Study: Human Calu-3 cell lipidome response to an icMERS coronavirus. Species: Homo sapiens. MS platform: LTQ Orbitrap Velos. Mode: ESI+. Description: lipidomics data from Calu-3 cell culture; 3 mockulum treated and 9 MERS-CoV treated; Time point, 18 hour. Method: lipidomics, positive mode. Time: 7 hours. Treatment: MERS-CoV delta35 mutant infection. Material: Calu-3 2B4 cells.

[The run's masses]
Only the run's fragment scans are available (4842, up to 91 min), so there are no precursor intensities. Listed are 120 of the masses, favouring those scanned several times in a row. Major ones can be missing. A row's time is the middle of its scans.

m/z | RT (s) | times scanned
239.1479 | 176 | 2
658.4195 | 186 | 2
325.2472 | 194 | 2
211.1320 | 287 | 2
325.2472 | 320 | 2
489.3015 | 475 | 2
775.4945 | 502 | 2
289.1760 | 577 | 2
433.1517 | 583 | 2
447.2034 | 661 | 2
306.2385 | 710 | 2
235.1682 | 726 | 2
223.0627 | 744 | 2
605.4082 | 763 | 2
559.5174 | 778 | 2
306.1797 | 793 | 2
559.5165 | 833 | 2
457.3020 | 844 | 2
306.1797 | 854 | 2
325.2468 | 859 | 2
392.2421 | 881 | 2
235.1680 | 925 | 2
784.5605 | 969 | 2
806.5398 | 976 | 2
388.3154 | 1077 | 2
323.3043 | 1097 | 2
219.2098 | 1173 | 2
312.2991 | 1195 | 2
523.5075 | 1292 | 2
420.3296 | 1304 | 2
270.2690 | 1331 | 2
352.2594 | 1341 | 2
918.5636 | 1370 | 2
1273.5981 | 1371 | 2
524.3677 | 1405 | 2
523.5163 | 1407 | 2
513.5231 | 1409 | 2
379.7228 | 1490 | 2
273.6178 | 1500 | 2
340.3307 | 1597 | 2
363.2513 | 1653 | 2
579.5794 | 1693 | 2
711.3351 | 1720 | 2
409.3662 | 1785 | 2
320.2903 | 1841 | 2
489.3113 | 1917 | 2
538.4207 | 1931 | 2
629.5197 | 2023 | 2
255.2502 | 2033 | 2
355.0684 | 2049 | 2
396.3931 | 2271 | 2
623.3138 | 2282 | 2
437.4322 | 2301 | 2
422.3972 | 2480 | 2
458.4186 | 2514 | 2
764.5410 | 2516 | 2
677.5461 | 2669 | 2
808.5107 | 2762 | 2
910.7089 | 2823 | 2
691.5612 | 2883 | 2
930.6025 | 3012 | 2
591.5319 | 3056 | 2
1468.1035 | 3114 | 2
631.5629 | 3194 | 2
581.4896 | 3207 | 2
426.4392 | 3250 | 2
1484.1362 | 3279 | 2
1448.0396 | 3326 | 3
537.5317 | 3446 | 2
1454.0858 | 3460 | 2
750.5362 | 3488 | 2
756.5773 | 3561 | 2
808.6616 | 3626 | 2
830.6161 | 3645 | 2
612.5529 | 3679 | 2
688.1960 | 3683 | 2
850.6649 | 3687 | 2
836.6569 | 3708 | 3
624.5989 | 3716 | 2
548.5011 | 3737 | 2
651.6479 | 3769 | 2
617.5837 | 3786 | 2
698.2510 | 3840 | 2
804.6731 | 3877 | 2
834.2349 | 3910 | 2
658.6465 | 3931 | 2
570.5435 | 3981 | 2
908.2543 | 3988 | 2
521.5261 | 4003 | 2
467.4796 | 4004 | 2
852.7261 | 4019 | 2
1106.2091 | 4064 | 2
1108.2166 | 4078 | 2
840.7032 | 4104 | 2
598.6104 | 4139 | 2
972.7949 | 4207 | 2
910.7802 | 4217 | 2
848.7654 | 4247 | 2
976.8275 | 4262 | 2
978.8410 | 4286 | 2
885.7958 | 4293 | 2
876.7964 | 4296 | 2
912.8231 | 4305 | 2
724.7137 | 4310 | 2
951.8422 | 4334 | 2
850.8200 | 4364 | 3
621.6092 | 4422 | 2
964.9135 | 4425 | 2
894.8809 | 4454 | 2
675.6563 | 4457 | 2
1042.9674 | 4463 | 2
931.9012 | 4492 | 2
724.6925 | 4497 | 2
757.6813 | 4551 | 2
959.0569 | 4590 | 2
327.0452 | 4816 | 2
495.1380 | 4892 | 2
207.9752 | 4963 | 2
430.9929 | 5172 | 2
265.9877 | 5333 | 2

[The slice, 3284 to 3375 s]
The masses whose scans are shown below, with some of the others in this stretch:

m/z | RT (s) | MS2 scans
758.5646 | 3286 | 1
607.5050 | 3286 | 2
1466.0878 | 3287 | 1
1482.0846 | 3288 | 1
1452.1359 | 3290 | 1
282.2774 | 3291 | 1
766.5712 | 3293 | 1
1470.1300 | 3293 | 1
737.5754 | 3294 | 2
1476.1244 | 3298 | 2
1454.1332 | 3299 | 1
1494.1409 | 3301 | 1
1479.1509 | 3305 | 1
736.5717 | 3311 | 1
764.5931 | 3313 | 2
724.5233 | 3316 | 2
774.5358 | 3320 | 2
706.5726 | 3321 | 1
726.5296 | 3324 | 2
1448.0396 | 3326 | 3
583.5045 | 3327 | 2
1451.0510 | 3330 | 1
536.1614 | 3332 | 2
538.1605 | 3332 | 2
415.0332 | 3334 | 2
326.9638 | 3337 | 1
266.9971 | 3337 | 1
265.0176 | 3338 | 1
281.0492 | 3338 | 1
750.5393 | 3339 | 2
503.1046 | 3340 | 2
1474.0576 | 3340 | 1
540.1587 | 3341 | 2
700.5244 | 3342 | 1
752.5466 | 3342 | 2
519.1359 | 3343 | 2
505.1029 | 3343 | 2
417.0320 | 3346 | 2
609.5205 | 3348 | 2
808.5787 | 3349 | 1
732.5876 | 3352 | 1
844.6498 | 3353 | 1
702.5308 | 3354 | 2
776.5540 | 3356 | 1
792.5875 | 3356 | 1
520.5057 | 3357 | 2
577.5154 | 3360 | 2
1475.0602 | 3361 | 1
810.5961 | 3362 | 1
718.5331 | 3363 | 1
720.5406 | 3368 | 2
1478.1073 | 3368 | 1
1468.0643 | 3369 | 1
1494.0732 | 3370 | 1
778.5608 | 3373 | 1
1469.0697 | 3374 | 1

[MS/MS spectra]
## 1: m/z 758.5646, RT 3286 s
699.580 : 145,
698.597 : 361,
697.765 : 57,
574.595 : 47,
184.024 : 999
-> Tentatively the lipid PC 34:2 (C42H80NO8P, [M+H]+). This scan alone may not settle the call. Confidence 0.66.
Assigned peaks:
  184.024: C7H6NO5+

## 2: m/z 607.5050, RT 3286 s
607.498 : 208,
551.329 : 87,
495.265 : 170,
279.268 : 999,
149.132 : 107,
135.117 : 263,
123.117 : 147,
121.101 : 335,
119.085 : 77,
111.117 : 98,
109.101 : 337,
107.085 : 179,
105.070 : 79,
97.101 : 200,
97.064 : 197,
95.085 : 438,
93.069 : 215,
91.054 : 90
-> Best ion formula, uncertain: C41H67O3+.
Assigned peaks:
  91.054: C7H7+
  93.069: C7H9+
  95.085: C7H11+
  97.064: C6H9O+
  97.101: C7H13+
  105.070: C8H9+
  107.085: C8H11+
  109.101: C8H13+
  111.117: C8H15+
  119.085: C9H11+
  121.101: C9H13+
  123.117: C9H15+
  135.117: C10H15+
  149.132: C11H17+
  279.268: C19H35O+

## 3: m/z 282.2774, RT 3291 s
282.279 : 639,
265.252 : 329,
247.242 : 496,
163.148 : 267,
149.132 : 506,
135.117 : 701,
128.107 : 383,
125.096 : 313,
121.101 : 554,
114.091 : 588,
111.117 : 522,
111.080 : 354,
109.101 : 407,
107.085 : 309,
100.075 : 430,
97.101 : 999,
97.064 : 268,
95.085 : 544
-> C18H36NO+; most likely C18H35NO as [M+H]+. No structure assigned. Confidence 0.80. Likely class: Fatty Acyls.
Assigned peaks:
  95.085: C7H11+
  97.064: C6H9O+
  97.101: C7H13+
  100.075: C5H10NO+
  107.085: C8H11+
  109.101: C8H13+
  111.080: C7H11O+
  111.117: C8H15+
  114.091: C6H12NO+
  121.101: C9H13+
  125.096: C8H13O+
  128.107: C7H14NO+
  135.117: C10H15+
  149.132: C11H17+
  247.242: C18H31+ loss of H2O + NH3
  265.252: C18H33O+ loss of NH3
  282.279: C18H36NO+ precursor

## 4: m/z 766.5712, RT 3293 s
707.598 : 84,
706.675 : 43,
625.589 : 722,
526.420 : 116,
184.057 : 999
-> Best ion formula, uncertain: C44H81NO7P+. This scan alone may not settle the call.

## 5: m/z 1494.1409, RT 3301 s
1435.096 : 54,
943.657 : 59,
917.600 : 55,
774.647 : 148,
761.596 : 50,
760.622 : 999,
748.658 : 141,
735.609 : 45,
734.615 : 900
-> Best ion formula, uncertain: C80H164N2NaO16P2+. This ion alone may not settle the call. Much of the strong signal is not assigned to this ion.

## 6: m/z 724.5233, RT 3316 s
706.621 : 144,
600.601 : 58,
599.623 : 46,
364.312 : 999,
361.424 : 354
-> Likely the lipid PE 36:3 (C41H76NO8P, [M+H-H2O]+). Confidence 0.72.

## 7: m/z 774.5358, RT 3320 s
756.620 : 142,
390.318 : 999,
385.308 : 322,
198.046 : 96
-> Best ion formula, uncertain: C45H77NO7P+. This scan alone may not settle the call.

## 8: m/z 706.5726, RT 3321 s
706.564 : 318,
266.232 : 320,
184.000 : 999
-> Tentatively the lipid PC O-31:0 (C39H80NO7P, [M+H]+). This scan alone may not settle the call. Confidence 0.66.
Assigned peaks:
  184.000: C3H7NO6P+

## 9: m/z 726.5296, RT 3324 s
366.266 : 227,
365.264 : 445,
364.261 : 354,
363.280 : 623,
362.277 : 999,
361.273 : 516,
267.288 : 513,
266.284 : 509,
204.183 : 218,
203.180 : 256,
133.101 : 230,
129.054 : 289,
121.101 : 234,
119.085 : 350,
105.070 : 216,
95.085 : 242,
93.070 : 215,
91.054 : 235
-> Best ion formula, uncertain: C41H75NO7P+. The selected precursor is its M+2 isotope peak. Confidence 0.61.

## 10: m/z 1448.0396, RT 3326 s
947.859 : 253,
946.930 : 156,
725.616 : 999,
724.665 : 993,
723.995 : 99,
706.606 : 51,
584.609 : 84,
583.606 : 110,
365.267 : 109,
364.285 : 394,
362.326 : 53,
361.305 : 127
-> Best ion formula, uncertain: C82H149N2O14P2+. This ion alone may not settle the call. Much of the strong signal is not assigned to this ion.

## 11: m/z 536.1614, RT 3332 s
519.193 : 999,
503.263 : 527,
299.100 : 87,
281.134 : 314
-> Likely siloxane background ion. This scan alone may not settle the call. Confidence 0.93.

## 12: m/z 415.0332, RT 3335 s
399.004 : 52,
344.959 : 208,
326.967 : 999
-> Likely inorganic or metal-containing ion. Confidence 0.65.

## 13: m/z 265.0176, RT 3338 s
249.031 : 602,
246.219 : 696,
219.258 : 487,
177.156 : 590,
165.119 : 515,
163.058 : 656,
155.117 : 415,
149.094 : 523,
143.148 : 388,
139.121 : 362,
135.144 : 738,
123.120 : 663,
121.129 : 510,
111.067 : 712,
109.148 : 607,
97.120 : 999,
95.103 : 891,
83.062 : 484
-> Likely inorganic or metal-containing ion. This scan alone may not settle the call. Confidence 0.76.

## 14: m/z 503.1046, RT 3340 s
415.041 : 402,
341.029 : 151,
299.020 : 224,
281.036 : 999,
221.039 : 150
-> Likely siloxane background ion. This scan alone may not settle the call. Confidence 0.93.

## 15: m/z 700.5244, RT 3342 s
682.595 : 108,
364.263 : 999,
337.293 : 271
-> The ion is C39H75NO7P+. Confidence 0.97. Likely class: Glycerophospholipids. This scan alone may not settle the call.
Assigned peaks:
  364.263: C25H34NO+

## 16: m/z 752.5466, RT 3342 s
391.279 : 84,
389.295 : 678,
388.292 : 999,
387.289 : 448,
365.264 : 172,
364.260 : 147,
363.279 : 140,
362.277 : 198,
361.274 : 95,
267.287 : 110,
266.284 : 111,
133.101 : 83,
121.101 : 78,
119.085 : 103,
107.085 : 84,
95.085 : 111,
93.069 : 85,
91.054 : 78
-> Fragments with one fitting formula: 133.101 C10H13+, 121.101 C9H13+, 119.085 C9H11+, 107.085 C8H11+, 95.085 C7H11+, 93.069 C7H9+, 91.054 C7H7+. No formula scored well. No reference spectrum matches.

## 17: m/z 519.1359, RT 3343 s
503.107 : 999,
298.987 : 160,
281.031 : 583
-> Likely siloxane background ion. This scan alone may not settle the call. Confidence 0.93.

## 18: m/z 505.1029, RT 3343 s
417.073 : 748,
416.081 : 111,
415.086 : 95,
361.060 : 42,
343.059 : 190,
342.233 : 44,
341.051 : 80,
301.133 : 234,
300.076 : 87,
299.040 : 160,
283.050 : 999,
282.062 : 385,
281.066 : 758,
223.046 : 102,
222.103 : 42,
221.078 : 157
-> Likely siloxane background ion. This scan alone may not settle the call. Confidence 0.93.

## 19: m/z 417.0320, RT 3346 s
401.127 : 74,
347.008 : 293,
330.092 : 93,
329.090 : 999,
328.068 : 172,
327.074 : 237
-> Likely inorganic or metal-containing ion. This scan alone may not settle the call. Confidence 0.78.

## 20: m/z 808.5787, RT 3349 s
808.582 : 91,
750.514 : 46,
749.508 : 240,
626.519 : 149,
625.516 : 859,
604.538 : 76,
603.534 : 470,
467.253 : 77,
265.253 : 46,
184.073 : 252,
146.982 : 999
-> The ion is C44H84NNaO8P+. Confidence 0.95. Likely class: Glycerophospholipids.
Assigned peaks:
  146.982: C2H5NaO4P+
  265.253: C18H33O+
  467.253: C23H41NaO6P+
  749.508: C41H75NaO8P+ loss of C3H9N
  808.582: C44H84NNaO8P+ precursor

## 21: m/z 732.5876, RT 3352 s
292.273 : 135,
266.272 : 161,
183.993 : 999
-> Best ion formula, uncertain: C41H83NO7P+. This scan alone may not settle the call.

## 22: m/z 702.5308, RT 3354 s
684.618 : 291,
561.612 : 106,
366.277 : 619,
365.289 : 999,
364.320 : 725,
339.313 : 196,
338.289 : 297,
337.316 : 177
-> Best ion formula, uncertain: C39H75NO7P+. The selected precursor is its M+2 isotope peak.

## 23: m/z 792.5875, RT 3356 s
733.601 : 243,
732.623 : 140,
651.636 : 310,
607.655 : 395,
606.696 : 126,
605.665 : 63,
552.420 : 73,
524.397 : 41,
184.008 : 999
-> Best ion formula, uncertain: C46H83NO7P+.

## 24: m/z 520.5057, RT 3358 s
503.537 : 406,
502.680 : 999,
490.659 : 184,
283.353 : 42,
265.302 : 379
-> Best ion formula, uncertain: C34H66NO2+. Much of the strong signal is not assigned to this ion.

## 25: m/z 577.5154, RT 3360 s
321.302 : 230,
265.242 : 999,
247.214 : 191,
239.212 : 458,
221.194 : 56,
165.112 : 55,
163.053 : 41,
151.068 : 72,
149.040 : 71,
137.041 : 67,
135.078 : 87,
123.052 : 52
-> The ion is C37H69O4+. This scan alone may not settle the call.

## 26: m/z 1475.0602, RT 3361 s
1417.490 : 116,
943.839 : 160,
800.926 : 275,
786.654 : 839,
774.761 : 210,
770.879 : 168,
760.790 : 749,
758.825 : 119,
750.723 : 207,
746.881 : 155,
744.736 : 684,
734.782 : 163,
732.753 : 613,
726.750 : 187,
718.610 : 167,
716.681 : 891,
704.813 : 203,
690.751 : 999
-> Best ion formula, uncertain: C81H154NO17P2+. Much of the strong signal is not assigned to this ion.

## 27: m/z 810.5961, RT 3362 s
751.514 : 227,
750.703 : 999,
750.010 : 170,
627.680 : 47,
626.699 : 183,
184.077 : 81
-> The ion is C46H85NO8P+. This scan alone may not settle the call. Much of the strong signal is not assigned to this ion.

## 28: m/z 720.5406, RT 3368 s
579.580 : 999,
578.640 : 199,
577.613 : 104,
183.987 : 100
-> Best ion formula, uncertain: C39H77NO8P+. The selected precursor is its M+2 isotope peak.

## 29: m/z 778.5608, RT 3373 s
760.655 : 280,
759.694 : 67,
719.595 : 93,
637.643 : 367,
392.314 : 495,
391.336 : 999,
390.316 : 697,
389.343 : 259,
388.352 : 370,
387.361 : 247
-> Best ion formula, uncertain: C45H79NO7P+. The selected precursor is its M+2 isotope peak. Confidence 0.62.

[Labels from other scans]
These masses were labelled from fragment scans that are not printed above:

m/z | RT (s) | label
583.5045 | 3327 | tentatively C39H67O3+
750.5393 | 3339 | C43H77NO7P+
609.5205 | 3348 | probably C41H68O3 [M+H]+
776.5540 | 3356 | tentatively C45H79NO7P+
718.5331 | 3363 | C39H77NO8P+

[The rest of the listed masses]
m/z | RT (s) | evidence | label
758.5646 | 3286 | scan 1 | tentatively PC 34:2, C42H80NO8P [M+H]+
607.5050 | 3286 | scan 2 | tentatively C41H67O3+
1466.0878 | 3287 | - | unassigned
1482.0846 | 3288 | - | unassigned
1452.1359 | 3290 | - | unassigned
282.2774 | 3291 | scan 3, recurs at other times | probably C18H35NO [M+H]+ (perhaps background, or a peak's tail)
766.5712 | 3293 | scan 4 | tentatively C44H81NO7P+
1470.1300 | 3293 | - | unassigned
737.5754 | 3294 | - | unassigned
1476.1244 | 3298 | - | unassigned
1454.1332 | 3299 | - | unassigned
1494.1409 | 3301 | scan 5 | tentatively C80H164N2NaO16P2+ (the spectrum may be mixed)
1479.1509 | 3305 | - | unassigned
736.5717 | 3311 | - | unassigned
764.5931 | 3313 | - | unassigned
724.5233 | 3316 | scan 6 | likely PE 36:3, C41H76NO8P [M+H-H2O]+
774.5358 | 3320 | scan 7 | tentatively C45H77NO7P+
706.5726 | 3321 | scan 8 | tentatively PC O-31:0, C39H80NO7P [M+H]+
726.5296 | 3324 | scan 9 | perhaps an isotope peak of C41H75NO7P+
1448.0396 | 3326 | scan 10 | tentatively C82H149N2O14P2+ (the spectrum may be mixed)
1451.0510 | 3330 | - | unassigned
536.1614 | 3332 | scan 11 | probably a siloxane background ion
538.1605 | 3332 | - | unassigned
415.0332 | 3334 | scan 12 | probably an inorganic or metal-containing ion
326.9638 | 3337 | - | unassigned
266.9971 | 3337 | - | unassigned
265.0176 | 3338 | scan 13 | probably an inorganic or metal-containing ion
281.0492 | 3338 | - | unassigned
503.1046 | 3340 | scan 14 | probably a siloxane background ion
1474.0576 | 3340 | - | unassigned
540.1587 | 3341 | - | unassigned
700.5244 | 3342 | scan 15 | probably C39H75NO7P+
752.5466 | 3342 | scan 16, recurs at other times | unassigned (perhaps background, or a peak's tail)
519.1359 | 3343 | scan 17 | probably a siloxane background ion
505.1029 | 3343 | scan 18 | probably a siloxane background ion
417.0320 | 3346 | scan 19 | probably an inorganic or metal-containing ion
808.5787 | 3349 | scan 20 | C44H84NNaO8P+
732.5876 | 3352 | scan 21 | tentatively C41H83NO7P+
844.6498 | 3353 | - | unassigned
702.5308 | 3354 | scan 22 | perhaps an isotope peak of C39H75NO7P+
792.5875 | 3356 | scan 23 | tentatively C46H83NO7P+
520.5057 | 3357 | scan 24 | tentatively C34H66NO2+ (the spectrum may be mixed)
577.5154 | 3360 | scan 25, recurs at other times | probably C37H69O4+ (perhaps background, or a peak's tail)
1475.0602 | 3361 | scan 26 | tentatively C81H154NO17P2+ (the spectrum may be mixed)
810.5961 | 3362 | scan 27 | probably C46H85NO8P+ (the spectrum may be mixed)
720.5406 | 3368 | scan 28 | perhaps an isotope peak of C39H77NO8P+
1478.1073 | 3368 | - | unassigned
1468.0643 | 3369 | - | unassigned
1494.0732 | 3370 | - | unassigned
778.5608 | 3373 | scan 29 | perhaps an isotope peak of C45H79NO7P+
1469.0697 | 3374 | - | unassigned